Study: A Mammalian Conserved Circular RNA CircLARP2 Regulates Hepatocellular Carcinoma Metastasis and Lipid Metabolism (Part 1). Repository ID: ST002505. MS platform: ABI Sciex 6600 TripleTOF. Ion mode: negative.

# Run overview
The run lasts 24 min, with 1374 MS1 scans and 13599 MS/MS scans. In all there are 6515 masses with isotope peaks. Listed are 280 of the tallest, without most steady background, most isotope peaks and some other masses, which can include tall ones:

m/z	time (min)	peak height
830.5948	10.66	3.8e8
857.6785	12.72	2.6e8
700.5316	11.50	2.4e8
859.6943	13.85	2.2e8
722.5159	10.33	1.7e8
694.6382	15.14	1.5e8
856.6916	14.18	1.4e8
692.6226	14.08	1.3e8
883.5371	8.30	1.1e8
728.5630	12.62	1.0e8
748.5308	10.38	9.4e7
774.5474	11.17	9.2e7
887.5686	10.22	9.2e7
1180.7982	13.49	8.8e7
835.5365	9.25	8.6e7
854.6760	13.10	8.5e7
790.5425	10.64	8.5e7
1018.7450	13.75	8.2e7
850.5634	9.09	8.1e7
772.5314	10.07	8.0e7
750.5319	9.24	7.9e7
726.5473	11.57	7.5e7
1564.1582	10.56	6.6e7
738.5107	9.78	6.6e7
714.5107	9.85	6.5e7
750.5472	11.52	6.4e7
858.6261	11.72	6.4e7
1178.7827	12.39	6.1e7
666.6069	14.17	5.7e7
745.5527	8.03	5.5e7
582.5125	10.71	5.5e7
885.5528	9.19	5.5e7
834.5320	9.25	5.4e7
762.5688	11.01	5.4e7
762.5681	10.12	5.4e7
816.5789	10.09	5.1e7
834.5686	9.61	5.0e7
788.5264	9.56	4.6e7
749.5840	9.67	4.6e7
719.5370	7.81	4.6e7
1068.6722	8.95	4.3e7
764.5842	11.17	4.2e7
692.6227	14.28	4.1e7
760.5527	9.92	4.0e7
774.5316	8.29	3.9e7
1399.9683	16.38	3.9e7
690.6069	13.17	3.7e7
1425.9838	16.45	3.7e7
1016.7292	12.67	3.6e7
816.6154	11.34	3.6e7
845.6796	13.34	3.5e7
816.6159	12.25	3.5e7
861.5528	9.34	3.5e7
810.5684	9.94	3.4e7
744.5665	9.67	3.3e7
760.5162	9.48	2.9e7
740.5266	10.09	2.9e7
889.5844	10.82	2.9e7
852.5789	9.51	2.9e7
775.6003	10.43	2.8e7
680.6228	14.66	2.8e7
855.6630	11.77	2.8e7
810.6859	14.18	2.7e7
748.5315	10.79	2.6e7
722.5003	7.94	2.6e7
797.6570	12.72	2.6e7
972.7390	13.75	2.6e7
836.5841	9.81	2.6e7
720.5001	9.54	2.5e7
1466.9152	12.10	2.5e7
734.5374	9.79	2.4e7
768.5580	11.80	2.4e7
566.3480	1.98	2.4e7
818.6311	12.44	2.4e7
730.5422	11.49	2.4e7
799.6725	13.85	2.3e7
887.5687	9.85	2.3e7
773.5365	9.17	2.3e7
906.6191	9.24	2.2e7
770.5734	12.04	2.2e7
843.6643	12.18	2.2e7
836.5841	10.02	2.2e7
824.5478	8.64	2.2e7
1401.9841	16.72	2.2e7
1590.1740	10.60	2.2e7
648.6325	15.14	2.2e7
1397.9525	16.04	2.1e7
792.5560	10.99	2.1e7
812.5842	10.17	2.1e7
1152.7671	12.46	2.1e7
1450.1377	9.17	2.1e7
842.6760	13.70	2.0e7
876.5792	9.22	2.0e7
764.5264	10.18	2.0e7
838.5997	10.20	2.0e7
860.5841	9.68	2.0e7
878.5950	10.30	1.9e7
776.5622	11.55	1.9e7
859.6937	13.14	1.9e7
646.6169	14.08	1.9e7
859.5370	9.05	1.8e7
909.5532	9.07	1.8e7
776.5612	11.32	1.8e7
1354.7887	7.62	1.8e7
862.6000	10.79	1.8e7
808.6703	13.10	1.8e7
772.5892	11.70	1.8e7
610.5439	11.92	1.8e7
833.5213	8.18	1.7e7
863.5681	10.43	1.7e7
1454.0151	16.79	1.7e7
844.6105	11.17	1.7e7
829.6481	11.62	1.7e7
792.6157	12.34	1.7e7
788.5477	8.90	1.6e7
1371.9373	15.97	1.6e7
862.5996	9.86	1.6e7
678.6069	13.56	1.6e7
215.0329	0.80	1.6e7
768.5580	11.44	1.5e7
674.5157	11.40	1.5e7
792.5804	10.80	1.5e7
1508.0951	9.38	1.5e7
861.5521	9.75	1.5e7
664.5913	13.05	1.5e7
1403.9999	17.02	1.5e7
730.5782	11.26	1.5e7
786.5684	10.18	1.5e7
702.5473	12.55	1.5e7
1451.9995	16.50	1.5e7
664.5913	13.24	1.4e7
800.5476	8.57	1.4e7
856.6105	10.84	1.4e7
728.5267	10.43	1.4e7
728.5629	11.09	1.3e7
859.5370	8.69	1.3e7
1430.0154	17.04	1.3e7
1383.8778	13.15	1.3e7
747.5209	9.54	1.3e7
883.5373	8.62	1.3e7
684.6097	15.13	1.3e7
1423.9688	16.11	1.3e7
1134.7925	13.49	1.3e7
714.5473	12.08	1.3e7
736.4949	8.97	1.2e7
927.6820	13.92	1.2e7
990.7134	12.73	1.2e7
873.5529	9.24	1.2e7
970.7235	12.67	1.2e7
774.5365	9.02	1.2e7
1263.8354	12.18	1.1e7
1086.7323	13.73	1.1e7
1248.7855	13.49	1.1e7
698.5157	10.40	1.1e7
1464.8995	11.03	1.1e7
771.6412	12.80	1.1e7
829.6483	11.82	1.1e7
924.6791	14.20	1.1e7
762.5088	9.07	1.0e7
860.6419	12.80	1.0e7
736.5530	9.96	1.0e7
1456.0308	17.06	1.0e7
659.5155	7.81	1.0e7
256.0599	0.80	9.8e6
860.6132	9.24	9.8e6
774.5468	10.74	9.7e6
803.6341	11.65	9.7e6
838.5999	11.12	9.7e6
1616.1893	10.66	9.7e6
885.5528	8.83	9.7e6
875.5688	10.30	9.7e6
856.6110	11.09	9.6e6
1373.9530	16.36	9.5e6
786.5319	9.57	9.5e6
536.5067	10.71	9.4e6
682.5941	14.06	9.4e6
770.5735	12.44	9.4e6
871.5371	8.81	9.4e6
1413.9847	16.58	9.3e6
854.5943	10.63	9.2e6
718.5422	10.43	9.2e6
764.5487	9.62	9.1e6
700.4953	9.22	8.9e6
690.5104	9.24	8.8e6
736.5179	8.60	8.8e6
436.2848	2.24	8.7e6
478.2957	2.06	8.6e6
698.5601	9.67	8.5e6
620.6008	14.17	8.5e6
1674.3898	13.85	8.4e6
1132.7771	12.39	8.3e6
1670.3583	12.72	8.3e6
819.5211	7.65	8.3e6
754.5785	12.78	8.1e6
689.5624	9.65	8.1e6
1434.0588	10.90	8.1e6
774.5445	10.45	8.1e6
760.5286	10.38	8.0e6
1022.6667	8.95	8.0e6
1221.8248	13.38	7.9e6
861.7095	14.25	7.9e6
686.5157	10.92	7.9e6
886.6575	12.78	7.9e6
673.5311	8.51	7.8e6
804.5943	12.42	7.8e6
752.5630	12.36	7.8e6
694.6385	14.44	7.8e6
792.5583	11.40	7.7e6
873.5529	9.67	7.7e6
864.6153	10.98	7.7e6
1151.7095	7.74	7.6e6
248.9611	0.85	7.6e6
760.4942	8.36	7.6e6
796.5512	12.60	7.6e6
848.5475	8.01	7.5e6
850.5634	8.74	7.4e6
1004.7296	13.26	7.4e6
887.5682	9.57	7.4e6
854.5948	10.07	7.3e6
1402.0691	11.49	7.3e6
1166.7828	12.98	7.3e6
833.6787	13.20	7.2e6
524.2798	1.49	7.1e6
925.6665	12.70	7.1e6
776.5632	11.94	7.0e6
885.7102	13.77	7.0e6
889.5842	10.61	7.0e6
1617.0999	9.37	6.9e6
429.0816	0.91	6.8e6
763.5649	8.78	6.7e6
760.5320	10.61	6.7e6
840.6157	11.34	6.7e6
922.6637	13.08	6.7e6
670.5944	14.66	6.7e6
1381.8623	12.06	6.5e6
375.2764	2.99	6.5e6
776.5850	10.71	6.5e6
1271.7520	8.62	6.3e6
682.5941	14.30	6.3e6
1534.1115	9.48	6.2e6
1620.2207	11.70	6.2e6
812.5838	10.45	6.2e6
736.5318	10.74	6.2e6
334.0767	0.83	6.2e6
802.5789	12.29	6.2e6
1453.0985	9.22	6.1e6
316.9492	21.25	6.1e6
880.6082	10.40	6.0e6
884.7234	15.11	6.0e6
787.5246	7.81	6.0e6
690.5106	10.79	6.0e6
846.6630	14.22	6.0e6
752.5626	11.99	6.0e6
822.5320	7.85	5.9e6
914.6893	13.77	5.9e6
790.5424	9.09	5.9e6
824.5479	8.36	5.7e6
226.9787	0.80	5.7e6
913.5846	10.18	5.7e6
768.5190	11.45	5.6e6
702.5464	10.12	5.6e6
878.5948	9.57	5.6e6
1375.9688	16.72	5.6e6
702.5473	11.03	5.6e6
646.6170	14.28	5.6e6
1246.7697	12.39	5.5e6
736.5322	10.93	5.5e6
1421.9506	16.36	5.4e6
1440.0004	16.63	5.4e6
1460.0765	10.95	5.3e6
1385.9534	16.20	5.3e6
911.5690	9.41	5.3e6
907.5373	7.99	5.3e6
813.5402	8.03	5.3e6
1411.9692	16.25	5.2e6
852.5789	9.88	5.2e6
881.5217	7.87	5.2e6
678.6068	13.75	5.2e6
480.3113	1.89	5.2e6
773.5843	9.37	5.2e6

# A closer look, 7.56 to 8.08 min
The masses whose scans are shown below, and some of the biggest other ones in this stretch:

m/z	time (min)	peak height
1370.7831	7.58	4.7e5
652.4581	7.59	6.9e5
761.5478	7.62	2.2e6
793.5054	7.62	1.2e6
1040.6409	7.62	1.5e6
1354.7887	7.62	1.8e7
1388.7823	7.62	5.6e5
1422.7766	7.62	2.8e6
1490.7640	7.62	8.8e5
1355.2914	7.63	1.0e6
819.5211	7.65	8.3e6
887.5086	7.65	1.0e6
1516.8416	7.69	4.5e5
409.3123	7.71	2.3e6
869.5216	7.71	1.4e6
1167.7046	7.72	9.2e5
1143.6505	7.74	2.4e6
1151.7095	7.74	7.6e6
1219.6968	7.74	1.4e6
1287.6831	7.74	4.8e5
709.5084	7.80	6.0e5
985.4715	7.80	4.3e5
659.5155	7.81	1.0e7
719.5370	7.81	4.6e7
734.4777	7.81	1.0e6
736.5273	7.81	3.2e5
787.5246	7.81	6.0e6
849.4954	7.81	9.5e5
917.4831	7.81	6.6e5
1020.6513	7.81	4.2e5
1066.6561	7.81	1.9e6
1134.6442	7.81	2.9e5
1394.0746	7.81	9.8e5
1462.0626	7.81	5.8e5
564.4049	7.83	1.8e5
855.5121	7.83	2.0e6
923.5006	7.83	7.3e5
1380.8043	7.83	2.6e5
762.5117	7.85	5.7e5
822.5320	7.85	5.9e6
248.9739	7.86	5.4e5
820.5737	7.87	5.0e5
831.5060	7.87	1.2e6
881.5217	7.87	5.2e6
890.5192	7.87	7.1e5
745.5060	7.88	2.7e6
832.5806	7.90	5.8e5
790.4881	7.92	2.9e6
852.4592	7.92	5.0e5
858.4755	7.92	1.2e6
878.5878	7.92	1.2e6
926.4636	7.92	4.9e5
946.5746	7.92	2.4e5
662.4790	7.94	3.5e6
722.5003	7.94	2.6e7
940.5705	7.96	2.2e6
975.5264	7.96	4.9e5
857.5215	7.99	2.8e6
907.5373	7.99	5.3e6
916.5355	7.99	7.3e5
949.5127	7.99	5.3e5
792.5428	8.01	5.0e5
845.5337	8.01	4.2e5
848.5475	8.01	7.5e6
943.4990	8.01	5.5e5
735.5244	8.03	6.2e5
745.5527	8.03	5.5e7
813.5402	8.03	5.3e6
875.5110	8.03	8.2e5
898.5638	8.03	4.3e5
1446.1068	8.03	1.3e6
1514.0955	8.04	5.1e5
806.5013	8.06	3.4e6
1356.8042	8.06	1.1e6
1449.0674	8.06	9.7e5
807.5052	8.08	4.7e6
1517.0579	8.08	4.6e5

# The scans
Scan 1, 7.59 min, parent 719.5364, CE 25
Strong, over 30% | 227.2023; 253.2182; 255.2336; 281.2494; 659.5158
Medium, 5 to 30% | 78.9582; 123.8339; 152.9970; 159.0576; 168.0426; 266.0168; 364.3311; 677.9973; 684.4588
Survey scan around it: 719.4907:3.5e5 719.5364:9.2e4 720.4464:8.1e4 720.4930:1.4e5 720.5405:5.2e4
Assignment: Tentative composition C38H76N2O8P-. Estimated probability 0.83. The spectrum may be mixed.
Peak assignments: 659.5158: C36H72N2O6P-; 281.2494: C18H33O2-; 255.2336: C16H31O2-; 253.2182: C16H29O2-; 227.2023: C14H27O2-; 168.0426: C8H8O4-•; 152.9970: C3H6O5P-

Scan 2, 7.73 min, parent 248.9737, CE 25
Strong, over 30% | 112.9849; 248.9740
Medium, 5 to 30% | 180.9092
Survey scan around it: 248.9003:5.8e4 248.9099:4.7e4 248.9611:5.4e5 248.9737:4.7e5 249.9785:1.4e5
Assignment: Reads as inorganic or metal-containing ion. This scan alone may not settle the call. Estimated probability 0.78. The spectrum may be mixed.

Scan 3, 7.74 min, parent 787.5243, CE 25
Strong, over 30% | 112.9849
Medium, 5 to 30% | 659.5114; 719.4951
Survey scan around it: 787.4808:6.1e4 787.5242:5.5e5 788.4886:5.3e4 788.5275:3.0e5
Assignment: Tentative composition C39H77N2NaO10P-. This ion alone may not settle the call.

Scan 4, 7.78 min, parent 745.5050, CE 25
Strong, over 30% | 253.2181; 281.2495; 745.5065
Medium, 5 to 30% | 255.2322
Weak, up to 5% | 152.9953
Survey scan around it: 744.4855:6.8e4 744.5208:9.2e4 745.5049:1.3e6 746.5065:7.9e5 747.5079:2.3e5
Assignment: Level 3: PG 16:1_18:1 | C40H75O10P | [M-H]-.
Peak assignments: 745.5065: C40H74O10P- (precursor); 281.2495: C18H33O2-; 253.2181: C16H29O2-; 152.9953: C3H6O5P-

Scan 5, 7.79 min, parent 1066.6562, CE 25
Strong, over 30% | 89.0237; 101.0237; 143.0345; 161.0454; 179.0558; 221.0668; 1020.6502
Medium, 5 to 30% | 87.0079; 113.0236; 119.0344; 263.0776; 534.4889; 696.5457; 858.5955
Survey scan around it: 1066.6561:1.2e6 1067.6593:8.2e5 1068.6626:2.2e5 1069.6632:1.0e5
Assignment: Composition C53H96NO20-; not identified further. Estimated probability 0.97. Likely class: Sphingolipids.
Peak assignments: 1020.6502: C52H94NO18-; 858.5955: C46H84NO13-; 696.5457: C40H74NO8-; 263.0776: C10H15O8-; 221.0668: C8H13O7-; 179.0558: C6H11O6-; 161.0454: C6H9O5-; 143.0345: C6H7O4-; 119.0344: C4H7O4-; 101.0237: C4H5O3-

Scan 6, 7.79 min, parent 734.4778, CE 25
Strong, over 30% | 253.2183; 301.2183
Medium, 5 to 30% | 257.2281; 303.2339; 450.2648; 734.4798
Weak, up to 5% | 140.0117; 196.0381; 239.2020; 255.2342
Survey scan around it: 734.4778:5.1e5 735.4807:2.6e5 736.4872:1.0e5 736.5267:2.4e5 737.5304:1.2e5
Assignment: Fragments are those of a phosphatidylethanolamine. Mass fits PE 16:1_20:5, C41H70NO8P, as [M-H]-.
Peak assignments: 734.4798: C41H69NO8P- (precursor); 450.2648: C21H41NO7P-; 303.2339: C20H31O2-; 301.2183: C20H29O2-; 257.2281: C19H29-; 255.2342: C16H31O2-; 253.2183: C16H29O2-; 239.2020: C15H27O2-; 196.0381: C5H11NO5P-; 140.0117: C2H7NO4P-

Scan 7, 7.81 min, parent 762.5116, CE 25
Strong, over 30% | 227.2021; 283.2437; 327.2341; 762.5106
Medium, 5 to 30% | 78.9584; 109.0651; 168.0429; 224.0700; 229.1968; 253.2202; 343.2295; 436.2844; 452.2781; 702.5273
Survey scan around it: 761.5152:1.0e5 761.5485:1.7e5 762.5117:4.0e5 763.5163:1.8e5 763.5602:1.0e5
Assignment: C43H73NO8P-; most likely C43H74NO8P as [M-H]-. No structure assigned. Estimated probability 1.00. Likely class: Glycerophospholipids.
Candidates for C43H74NO8P [M-H]-, with the chance of each: 0.17 CCC=CCC=CCC=CCC=CCC=CCC=CCCC(=O)OC(COC(=O)CCCCCCCCCCCCC)COP(=O)(O)OCCN(C)C; 0.15 CCC=CCC=CCC=CCC=CCC=CCC=CCCC(=O)OCC(COP(=O)(O)OCCN(C)C)OC(=O)CCCCCCCCCCCCC; 0.68 not listed
Peak assignments: 762.5106: C43H73NO8P- (precursor); 436.2844: C21H43NO6P-; 343.2295: C22H31O3-; 327.2341: C22H31O2-; 283.2437: C21H31-; 229.1968: C17H25-; 227.2021: C14H27O2-; 224.0700: C7H15NO5P-; 168.0429: C4H11NO4P-; 78.9584: O3P-

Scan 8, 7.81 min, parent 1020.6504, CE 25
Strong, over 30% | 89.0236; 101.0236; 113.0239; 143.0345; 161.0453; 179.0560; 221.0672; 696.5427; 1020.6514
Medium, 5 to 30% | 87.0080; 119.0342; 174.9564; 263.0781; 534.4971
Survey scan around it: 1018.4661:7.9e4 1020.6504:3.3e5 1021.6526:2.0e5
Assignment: Comes out with scan 5, and together they fit one molecule, C52H95NO18, as [M+HCOO]- there and [M-H]- here. Tentatively iGb3Cer d18:1/16:1, CCCCCCCCCC=CCCCCC(=O)NC(COC1OC(CO)C(OC2OC(CO)C(O)C(OC3OC(CO)C(O)C(O)C3O)C2O)C(O)C1O)C(O)C=CCCCCCCCCCCCCC or a related isomer (C52H95NO18, [M-H]-). Estimated probability 0.52. Likely class: Sphingolipids.
Peak assignments: 1020.6514: C52H94NO18- (precursor); 696.5427: C40H74NO8-; 263.0781: C10H15O8-; 221.0672: C8H13O7-; 179.0560: C6H11O6-; 161.0453: C6H9O5-; 143.0345: C6H7O4-; 113.0239: C5H5O3-

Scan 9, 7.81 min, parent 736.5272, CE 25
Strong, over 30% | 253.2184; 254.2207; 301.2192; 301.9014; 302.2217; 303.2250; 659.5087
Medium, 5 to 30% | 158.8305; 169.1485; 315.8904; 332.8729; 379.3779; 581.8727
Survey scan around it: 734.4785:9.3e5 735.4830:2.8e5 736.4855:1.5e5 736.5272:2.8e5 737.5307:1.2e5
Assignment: Probably SM 34:2;O2, C39H77N2O6P, as [M+Cl]-. The selected precursor is its M+1 isotope peak. Estimated probability 0.77.

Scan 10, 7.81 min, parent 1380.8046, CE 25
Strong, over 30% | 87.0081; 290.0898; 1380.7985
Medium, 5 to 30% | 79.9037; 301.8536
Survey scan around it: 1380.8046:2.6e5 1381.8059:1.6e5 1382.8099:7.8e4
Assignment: Tentative composition C67H118N3O26-. This scan alone may not settle the call. Estimated probability 0.70.
Candidates for C67H119N3O26 [M-H]-, with the chance of each: 0.19 GM2 d18:1/18:1, CCCCCCCCC=CCCCCCCCC(=O)NC(COC1OC(CO)C(OC2OC(CO)C(OC3OC(CO)C(O)C(O)C3NC(C)=O)C(OC3(C(=O)O)CC(O)C(NC(C)=O)C(C(O)C(O)CO)O3)C2O)C(O)C1O)C(O)C=CCCCCCCCCCCCCC; 0.07 GM2 d20:0/16:2, CCCC=CCC=CCCCCCCCC(=O)NC(COC1OC(CO)C(OC2OC(CO)C(OC3OC(CO)C(O)C(O)C3NC(C)=O)C(OC3(C(=O)O)CC(O)C(NC(C)=O)C(C(O)C(O)CO)O3)C2O)C(O)C1O)C(O)CCCCCCCCCCCCCCCCC; 0.04 GM2 d18:0/18:2, CCCCCC=CCC=CCCCCCCCC(=O)NC(COC1OC(CO)C(OC2OC(CO)C(OC3OC(CO)C(O)C(O)C3NC(C)=O)C(OC3(C(=O)O)CC(O)C(NC(C)=O)C(C(O)C(O)CO)O3)C2O)C(O)C1O)C(O)CCCCCCCCCCCCCCC; 0.03 GM2 d20:1/16:1, CCCCCCC=CCCCCCCCC(=O)NC(COC1OC(CO)C(OC2OC(CO)C(OC3OC(CO)C(O)C(O)C3NC(C)=O)C(OC3(C(=O)O)CC(O)C(NC(C)=O)C(C(O)C(O)CO)O3)C2O)C(O)C1O)C(O)C=CCCCCCCCCCCCCCCC; 0.67 not listed
Peak assignments: 1380.7985: C67H118N3O26- (precursor); 290.0898: C11H16NO8-; 87.0081: C3H3O3-

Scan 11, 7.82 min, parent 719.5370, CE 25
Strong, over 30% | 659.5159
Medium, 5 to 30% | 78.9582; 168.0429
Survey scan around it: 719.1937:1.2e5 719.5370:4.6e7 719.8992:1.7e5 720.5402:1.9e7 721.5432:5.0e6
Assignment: Probably SM 32:1;O2, C37H75N2O6P, as [M+HCOO]-. Estimated probability 0.87.
Peak assignments: 659.5159: C36H72N2O6P-; 168.0429: C4H11NO4P-

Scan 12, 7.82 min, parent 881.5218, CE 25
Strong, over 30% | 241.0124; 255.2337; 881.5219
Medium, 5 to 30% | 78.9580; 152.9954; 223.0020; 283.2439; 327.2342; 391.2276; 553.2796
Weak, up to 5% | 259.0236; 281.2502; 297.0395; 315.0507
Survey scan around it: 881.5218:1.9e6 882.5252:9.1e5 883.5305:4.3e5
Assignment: Level 3: PI 16:0_22:6 | C47H79O13P | [M-H]-.
Peak assignments: 881.5219: C47H78O13P- (precursor); 553.2796: C25H46O11P-; 391.2276: C19H36O6P-; 327.2342: C22H31O2-; 297.0395: C9H14O9P-; 283.2439: C21H31-; 281.2502: C18H33O2-; 259.0236: C6H12O9P-; 255.2337: C16H31O2-; 241.0124: C6H10O8P-; 223.0020: C6H8O7P-; 152.9954: C3H6O5P-

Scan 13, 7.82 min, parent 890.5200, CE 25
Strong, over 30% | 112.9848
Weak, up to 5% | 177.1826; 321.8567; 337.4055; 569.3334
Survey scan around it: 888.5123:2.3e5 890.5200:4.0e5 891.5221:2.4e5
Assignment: Tentative composition C46H78NNaO12P-. This ion alone may not settle the call.

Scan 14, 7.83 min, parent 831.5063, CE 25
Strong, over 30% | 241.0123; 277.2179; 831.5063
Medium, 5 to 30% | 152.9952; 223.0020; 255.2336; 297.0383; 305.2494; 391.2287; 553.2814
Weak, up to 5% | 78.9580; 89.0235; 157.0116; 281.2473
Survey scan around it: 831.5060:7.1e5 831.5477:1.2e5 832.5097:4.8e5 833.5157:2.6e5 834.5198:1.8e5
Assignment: PI 16:0_18:3, C43H77O13P, [M-H]-; phosphatidylinositol by its class-specific fragments.
Peak assignments: 831.5063: C43H76O13P- (precursor); 553.2814: C25H46O11P-; 391.2287: C26H31O3-; 305.2494: C20H33O2-; 297.0383: C9H14O9P-; 277.2179: C18H29O2-; 255.2336: C16H31O2-; 241.0123: C6H10O8P-; 223.0020: C6H8O7P-

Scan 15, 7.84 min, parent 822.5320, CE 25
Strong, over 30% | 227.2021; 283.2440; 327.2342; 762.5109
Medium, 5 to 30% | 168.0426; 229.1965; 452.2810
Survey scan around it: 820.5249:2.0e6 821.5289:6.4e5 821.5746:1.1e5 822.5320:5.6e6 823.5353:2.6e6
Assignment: Level 3: PC 14:0_22:6 | C44H76NO8P | [M+HCOO]-.
Peak assignments: 762.5109: C43H73NO8P-; 327.2342: C22H31O2-; 283.2440: C21H31-; 229.1965: C17H25-; 227.2021: C14H27O2-

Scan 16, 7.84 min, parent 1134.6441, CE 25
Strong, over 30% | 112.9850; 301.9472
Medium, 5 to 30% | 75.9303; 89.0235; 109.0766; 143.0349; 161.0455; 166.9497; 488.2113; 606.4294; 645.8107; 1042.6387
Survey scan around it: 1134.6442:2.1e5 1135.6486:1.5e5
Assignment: Appears at about the same time as scan 8, and the two masses fit one molecule, C52H95NO18, as [M-H]- there and [M+CF3COO]- here. The ion is then C54H95F3NO20-.

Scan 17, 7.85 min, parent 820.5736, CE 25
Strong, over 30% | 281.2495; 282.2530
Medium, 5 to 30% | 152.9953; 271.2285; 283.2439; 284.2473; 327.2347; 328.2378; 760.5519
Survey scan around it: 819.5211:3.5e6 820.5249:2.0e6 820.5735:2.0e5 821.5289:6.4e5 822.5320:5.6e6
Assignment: A weak lead: PC 34:1;O, C42H82NO9P, [M+HCOO]-. Estimated probability 0.52. The spectrum may be mixed.
Peak assignments: 760.5519: C41H79NO9P-; 327.2347: C22H31O2-; 283.2439: C21H31-; 281.2495: C18H33O2-; 271.2285: C16H31O3-; 152.9953: C3H6O5P-

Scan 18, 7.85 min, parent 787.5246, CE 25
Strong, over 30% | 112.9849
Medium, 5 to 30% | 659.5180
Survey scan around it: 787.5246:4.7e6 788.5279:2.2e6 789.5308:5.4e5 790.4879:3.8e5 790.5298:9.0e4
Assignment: Elutes with scan 11, and the two masses fit one molecule, C37H75N2O6P, as [M+HCOO]- there and [M+HCOO+HCOONa]- here. So this ion is probably C39H77N2NaO10P-.

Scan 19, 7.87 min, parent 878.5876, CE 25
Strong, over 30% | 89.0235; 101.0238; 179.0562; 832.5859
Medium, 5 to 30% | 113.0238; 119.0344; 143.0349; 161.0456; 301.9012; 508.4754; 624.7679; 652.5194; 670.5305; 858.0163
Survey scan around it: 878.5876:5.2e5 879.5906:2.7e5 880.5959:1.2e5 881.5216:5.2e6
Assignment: Composition C45H84NO15-; not identified further.

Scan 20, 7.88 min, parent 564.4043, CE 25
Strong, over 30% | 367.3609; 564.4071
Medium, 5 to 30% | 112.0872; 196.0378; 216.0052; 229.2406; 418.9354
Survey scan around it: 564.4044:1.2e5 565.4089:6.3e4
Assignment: LPE 24:0, C29H60NO7P, [M-H]-; lysophosphatidylethanolamine by its class-specific fragments.
Peak assignments: 564.4071: C29H59NO7P- (precursor); 196.0378: C5H11NO5P-

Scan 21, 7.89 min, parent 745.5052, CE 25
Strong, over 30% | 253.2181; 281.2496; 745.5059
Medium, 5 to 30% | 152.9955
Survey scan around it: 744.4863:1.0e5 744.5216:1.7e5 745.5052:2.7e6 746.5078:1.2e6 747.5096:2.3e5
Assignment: phosphatidylglycerol (or its isomer BMP); PG 16:1_18:1; C40H75O10P; [M-H]-.
Peak assignments: 745.5059: C40H74O10P- (precursor); 281.2496: C18H33O2-; 253.2181: C16H29O2-; 152.9955: C3H6O5P-

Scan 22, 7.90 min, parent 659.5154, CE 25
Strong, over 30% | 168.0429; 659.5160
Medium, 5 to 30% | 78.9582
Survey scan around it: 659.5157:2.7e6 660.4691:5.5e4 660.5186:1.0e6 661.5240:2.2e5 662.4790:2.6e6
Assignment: Elutes with scan 11, whose fragments include this mass, so it may be a piece formed before the scan. Going by this scan only: C36H72N2O6P-; most likely C36H73N2O6P as [M-H]-. No structure assigned. Estimated probability 0.98. Likely class: Sphingolipids.
Peak assignments: 659.5160: C36H72N2O6P- (precursor); 168.0429: C4H11NO4P-

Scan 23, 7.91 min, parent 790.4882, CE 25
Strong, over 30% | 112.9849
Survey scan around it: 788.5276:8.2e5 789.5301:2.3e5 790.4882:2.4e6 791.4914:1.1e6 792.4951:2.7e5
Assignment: Composition C38H74NNaO12P-; not identified further. This ion alone may not settle the call.

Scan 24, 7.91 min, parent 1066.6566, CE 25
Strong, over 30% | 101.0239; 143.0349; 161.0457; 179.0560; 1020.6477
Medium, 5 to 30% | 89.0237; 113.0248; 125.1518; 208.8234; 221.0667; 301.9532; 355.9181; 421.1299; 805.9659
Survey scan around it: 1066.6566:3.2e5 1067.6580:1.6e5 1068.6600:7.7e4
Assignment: Appears at about the same time as scan 8, and the two masses fit one molecule, C52H95NO18, as [M-H]- there and [M+HCOO]- here. That would make the ion C53H96NO20-.
Peak assignments: 1020.6477: C52H94NO18-; 421.1299: C24H21O7-; 221.0667: C8H13O7-; 179.0560: C6H11O6-; 161.0457: C6H9O5-; 143.0349: C6H7O4-; 113.0248: C5H5O3-; 101.0239: C4H5O3-

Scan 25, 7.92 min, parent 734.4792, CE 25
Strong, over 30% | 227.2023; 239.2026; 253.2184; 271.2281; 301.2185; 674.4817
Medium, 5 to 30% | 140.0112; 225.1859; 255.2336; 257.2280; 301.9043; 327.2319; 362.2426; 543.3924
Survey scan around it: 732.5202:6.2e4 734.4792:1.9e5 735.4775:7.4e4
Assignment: phosphatidylethanolamine; PE 16:1_20:5; C41H70NO8P; [M-H]-.
Peak assignments: 327.2319: C15H36O5P-; 301.2185: C20H29O2-; 271.2281: C16H31O3-; 257.2280: C19H29-; 255.2336: C16H31O2-; 253.2184: C16H29O2-; 239.2026: C15H27O2-; 227.2023: C14H27O2-; 225.1859: C14H25O2-

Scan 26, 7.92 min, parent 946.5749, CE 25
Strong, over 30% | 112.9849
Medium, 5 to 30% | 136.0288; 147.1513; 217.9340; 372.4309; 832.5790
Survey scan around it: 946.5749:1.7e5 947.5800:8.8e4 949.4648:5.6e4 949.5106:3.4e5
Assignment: Appears at about the same time as scan 19, and the two masses fit one molecule, C44H83NO13, as [M+HCOO]- there and [M+HCOO+HCOONa]- here. Without that clue: Tentative composition C46H83F3NO15-. This ion alone may not settle the call.

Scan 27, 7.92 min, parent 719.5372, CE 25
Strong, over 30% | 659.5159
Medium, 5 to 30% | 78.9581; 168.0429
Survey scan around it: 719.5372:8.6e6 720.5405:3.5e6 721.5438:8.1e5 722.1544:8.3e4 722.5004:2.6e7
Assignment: sphingomyelin; SM 32:1;O2; C37H75N2O6P; [M+HCOO]-.
Peak assignments: 659.5159: C36H72N2O6P-; 168.0429: C4H11NO4P-

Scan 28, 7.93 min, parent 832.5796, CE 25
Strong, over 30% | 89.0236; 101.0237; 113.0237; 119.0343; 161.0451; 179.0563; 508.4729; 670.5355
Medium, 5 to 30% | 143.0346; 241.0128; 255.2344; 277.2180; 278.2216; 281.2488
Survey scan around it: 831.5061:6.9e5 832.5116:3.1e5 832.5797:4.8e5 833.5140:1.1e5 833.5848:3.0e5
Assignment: Elutes with scan 19, and together they fit one molecule, C44H83NO13, as [M+HCOO]- there and [M-H]- here. So this ion is probably C44H82NO13-.

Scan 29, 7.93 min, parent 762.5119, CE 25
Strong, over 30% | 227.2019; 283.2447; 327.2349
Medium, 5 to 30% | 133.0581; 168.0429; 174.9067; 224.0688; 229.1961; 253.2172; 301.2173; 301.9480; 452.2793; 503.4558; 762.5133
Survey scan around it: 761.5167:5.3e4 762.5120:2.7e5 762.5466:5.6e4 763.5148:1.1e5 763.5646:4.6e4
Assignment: Appears at about the same time as scan 15, which has this ion among its fragments, so it may be a piece formed before the scan. Without that clue: C43H73NO8P-; most likely C43H74NO8P as [M-H]-. No structure assigned. Estimated probability 0.98. Likely class: Glycerophospholipids.
Candidates for C43H74NO8P [M-H]-, with the chance of each: 0.17 CCC=CCC=CCC=CCC=CCC=CCC=CCCC(=O)OC(COC(=O)CCCCCCCCCCCCC)COP(=O)(O)OCCN(C)C; 0.15 CCC=CCC=CCC=CCC=CCC=CCC=CCCC(=O)OCC(COP(=O)(O)OCCN(C)C)OC(=O)CCCCCCCCCCCCC; 0.68 not listed
Peak assignments: 762.5133: C43H73NO8P- (precursor); 452.2793: C21H43NO7P-; 327.2349: C22H31O2-; 301.2173: C20H29O2-; 283.2447: C21H31-; 253.2172: C16H29O2-; 229.1961: C17H25-; 227.2019: C14H27O2-; 168.0429: C4H11NO4P-

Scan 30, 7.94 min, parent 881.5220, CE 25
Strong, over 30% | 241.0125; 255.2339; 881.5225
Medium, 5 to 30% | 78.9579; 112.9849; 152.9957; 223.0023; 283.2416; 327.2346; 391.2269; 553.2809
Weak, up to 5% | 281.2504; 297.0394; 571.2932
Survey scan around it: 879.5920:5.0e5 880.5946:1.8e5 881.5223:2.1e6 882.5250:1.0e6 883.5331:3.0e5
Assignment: The fragments point to phosphatidylinositol: PI 16:0_22:6, C47H79O13P, [M-H]-.
Peak assignments: 881.5225: C47H78O13P- (precursor); 571.2932: C32H43O9-; 553.2809: C25H46O11P-; 391.2269: C19H36O6P-; 327.2346: C22H31O2-; 297.0394: C9H14O9P-; 281.2504: C18H33O2-; 255.2339: C16H31O2-; 241.0125: C6H10O8P-; 223.0023: C6H8O7P-; 152.9957: C3H6O5P-

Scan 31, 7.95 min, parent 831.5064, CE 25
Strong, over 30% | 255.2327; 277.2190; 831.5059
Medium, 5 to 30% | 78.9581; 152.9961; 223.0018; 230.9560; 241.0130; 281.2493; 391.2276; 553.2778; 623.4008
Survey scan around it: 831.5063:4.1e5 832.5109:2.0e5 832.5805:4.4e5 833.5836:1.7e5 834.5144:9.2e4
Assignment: Level 3: PI 16:0_18:3 | C43H77O13P | [M-H]-.
Peak assignments: 831.5059: C43H76O13P- (precursor); 391.2276: C19H36O6P-; 281.2493: C18H33O2-; 277.2190: C18H29O2-; 241.0130: C6H10O8P-; 230.9560: C3H4O10P-; 223.0018: C6H8O7P-; 152.9961: C3H6O5P-

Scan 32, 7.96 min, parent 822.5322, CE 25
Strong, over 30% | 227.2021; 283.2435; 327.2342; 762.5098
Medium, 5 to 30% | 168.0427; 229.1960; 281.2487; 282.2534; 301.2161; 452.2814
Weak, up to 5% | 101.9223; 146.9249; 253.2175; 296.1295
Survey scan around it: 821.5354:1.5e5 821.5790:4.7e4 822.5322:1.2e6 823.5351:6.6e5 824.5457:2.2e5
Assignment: Level 3: PC 14:0_22:6 | C44H76NO8P | [M+HCOO]-.
Peak assignments: 762.5098: C43H73NO8P-; 452.2814: C28H38NO4-; 327.2342: C22H31O2-; 296.1295: C18H18NO3-; 283.2435: C21H31-; 281.2487: C18H33O2-; 253.2175: C16H29O2-; 229.1960: C17H25-; 227.2021: C14H27O2-; 168.0427: C4H11NO4P-

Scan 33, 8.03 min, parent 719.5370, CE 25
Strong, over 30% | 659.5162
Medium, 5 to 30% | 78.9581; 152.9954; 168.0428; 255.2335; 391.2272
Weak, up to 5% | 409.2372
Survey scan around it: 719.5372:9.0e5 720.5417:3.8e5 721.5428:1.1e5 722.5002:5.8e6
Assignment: SM 32:1;O2, C37H75N2O6P, [M+HCOO]-; sphingomyelin by its class-specific fragments. Only the total of carbons and double bonds is known.
Peak assignments: 659.5162: C36H72N2O6P-; 409.2372: C19H38O7P-; 391.2272: C19H36O6P-; 255.2335: C16H31O2-; 168.0428: C4H11NO4P-

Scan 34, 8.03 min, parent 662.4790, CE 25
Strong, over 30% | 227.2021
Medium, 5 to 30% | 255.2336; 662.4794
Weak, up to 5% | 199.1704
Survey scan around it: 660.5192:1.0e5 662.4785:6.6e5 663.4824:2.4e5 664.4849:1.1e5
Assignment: Composition C35H69NO8P-; not identified further. Estimated probability 1.00. Likely class: Glycerophospholipids.
Peak assignments: 662.4794: C35H69NO8P- (precursor); 255.2336: C16H31O2-; 227.2021: C14H27O2-; 199.1704: C12H23O2-

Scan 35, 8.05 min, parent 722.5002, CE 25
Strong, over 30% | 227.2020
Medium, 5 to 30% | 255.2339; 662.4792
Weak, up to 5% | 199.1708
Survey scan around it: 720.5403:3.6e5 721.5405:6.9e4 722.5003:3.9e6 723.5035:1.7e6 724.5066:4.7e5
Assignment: Level 3: PC 14:0_14:0 | C36H72NO8P | [M+HCOO]-.
Peak assignments: 662.4792: C35H69NO8P-; 255.2339: C16H31O2-; 227.2020: C14H27O2-; 199.1708: C12H23O2-

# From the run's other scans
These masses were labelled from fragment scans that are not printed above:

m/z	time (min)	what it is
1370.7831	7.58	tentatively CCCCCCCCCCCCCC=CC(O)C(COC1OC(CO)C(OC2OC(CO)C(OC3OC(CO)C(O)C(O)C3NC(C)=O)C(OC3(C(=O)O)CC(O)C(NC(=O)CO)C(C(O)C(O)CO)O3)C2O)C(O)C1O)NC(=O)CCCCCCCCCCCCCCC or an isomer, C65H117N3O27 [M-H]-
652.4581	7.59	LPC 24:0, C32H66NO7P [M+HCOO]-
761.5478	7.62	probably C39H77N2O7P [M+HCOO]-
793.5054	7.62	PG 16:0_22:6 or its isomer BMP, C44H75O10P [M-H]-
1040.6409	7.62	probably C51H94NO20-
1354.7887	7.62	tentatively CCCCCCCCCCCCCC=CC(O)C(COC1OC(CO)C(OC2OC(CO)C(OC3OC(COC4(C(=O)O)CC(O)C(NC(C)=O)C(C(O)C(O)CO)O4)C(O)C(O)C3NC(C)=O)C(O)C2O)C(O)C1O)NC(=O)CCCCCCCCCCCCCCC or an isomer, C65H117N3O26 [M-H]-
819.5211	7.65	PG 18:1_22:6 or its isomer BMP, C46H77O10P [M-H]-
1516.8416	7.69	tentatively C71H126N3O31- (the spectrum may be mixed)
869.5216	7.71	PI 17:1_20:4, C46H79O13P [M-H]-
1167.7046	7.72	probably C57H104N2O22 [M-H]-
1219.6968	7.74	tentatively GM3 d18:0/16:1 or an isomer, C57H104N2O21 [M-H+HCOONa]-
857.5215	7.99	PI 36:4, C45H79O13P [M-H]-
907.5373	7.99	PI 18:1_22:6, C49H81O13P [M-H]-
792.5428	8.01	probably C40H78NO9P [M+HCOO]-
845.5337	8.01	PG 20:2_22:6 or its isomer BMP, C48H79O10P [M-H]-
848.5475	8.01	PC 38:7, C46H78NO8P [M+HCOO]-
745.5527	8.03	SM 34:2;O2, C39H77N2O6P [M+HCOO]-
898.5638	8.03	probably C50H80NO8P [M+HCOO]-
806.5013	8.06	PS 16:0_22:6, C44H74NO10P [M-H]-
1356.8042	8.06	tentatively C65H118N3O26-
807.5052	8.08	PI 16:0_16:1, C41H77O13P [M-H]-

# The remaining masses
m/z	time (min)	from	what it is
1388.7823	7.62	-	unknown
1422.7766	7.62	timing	probably [M-H+HCOONa]- of the molecule that gives 1354.7887 (C65H117N3O26)
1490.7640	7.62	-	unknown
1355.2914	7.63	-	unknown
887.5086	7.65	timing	probably [M-H+HCOONa]- of the molecule that gives 819.5211 (PG 18:1_22:6 or its isomer BMP)
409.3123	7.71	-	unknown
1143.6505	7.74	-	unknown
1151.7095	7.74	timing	probably [M-H]- of the molecule that gives 1219.6968 (tentatively GM3 d18:0/16:1 or an isomer)
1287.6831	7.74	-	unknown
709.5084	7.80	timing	probably [M+Cl]- of the molecule that gives 719.5370 (likely SM 32:1;O2)
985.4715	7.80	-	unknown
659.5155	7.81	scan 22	probably C36H73N2O6P [M-H]-
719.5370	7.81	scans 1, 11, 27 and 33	likely SM 32:1;O2, C37H75N2O6P [M+HCOO]-
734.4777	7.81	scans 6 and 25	PE 16:1_20:5, C41H70NO8P [M-H]-
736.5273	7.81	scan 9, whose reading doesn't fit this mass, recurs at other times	unknown (perhaps background, or a peak's tail)
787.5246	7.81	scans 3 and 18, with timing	probably [M+HCOO+HCOONa]- of the molecule that gives 719.5370 (likely SM 32:1;O2)
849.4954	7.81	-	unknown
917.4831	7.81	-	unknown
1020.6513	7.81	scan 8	tentatively iGb3Cer d18:1/16:1 or an isomer, C52H95NO18 [M-H]-
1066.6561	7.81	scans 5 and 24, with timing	probably [M+HCOO]- of the molecule that gives 1020.6513 (tentatively iGb3Cer d18:1/16:1 or an isomer)
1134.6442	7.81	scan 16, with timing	probably [M+CF3COO]- of the molecule that gives 1020.6513 (tentatively iGb3Cer d18:1/16:1 or an isomer)
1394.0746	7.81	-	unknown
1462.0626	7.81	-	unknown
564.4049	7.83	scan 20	LPE 24:0, C29H60NO7P [M-H]-
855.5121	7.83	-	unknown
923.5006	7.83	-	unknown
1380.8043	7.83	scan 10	tentatively C67H118N3O26-
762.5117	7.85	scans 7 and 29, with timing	C43H73NO8P-, probably an in-source fragment of the molecule that gives 822.5320 (PC 14:0_22:6)
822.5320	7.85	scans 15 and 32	PC 14:0_22:6, C44H76NO8P [M+HCOO]-
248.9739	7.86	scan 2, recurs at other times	probably an inorganic or metal-containing ion (perhaps background, or a peak's tail)
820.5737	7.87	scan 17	tentatively PC 34:1;O, C42H82NO9P [M+HCOO]- (the spectrum may be mixed)
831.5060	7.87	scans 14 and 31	PI 16:0_18:3, C43H77O13P [M-H]-
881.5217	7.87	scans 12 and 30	PI 16:0_22:6, C47H79O13P [M-H]-
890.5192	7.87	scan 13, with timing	probably [M+HCOO+HCOONa]- of the molecule that gives 822.5320 (PC 14:0_22:6)
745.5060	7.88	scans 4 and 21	PG 16:1_18:1 or its isomer BMP, C40H75O10P [M-H]-
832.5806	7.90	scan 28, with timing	probably [M-H]- of the molecule that gives 878.5878 (C44H83NO13)
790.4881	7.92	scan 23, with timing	probably [M+HCOO+HCOONa]- of the molecule that gives 722.5003 (PC 14:0_14:0)
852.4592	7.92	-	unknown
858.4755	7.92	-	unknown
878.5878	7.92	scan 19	probably C45H84NO15-, which with 832.5806 fits [M+HCOO]- of C44H83NO13
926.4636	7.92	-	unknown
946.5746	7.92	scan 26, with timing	tentatively C46H83F3NO15-, though it may just be [M+HCOO+HCOONa]- of the molecule that gives 878.5878 (C44H83NO13)
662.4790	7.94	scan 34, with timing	C35H69NO8P-, probably an in-source fragment of the molecule that gives 722.5003 (PC 14:0_14:0)
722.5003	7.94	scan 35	PC 14:0_14:0, C36H72NO8P [M+HCOO]-
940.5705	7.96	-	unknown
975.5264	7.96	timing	probably [M-H+HCOONa]- of the molecule that gives 907.5373 (PI 18:1_22:6)
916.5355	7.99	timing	probably [M+HCOO+HCOONa]- of the molecule that gives 848.5475 (PC 38:7)
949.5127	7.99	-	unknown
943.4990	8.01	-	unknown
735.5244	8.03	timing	probably [M+Cl]- of the molecule that gives 745.5527 (SM 34:2;O2)
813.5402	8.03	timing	probably [M+HCOO+HCOONa]- of the molecule that gives 745.5527 (SM 34:2;O2)
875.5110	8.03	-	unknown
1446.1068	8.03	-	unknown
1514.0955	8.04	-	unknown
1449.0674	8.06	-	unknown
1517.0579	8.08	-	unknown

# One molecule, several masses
- At 7.62 min, 2 masses probably come from one molecule, tentatively CCCCCCCCCCCCCC=CC(O)C(COC1OC(CO)C(OC2OC(CO)C(OC3OC(COC4(C(=O)O)CC(O)C(NC(C)=O)C(C(O)C(O)CO)O4)C(O)C(O)C3NC(C)=O)C(O)C2O)C(O)C1O)NC(=O)CCCCCCCCCCCCCCC or an isomer (C65H117N3O26): 1354.7887 [M-H]- and 1422.7766 [M-H+HCOONa]-.
- At 7.65 min, 2 masses probably come from one molecule, PG 18:1_22:6 or its isomer BMP (C46H77O10P): 819.5211 [M-H]- and 887.5086 [M-H+HCOONa]-.
- At 7.74 min, 2 masses probably come from one molecule, tentatively GM3 d18:0/16:1 or an isomer (C57H104N2O21): 1219.6968 [M-H+HCOONa]- and 1151.7095 [M-H]-.
- At 7.81 min, 3 masses probably come from one molecule, likely SM 32:1;O2 (C37H75N2O6P): 719.5370 [M+HCOO]-, 709.5084 [M+Cl]- and 787.5246 [M+HCOO+HCOONa]-.
- At 7.81 min, 3 masses probably come from one molecule, tentatively iGb3Cer d18:1/16:1 or an isomer (C52H95NO18): 1020.6513 [M-H]-, 1066.6561 [M+HCOO]- and 1134.6442 [M+CF3COO]-.
- At 7.85 min, 3 masses probably come from one molecule, PC 14:0_22:6 (C44H76NO8P): 822.5320 [M+HCOO]-, 890.5192 [M+HCOO+HCOONa]- and 762.5117 fragment.
- At 7.92 min, 2 masses probably come from one molecule, C44H83NO13: 878.5878 [M+HCOO]- and 832.5806 [M-H]-.
- At 7.94 min, 3 masses probably come from one molecule, PC 14:0_14:0 (C36H72NO8P): 722.5003 [M+HCOO]-, 790.4881 [M+HCOO+HCOONa]- and 662.4790 fragment.
- At 7.99 min, 2 masses probably come from one molecule, PI 18:1_22:6 (C49H81O13P): 907.5373 [M-H]- and 975.5264 [M-H+HCOONa]-.
- At 8.01 min, 2 masses probably come from one molecule, PC 38:7 (C46H78NO8P): 848.5475 [M+HCOO]- and 916.5355 [M+HCOO+HCOONa]-.
- At 8.03 min, 3 masses probably come from one molecule, SM 34:2;O2 (C39H77N2O6P): 745.5527 [M+HCOO]-, 735.5244 [M+Cl]- and 813.5402 [M+HCOO+HCOONa]-.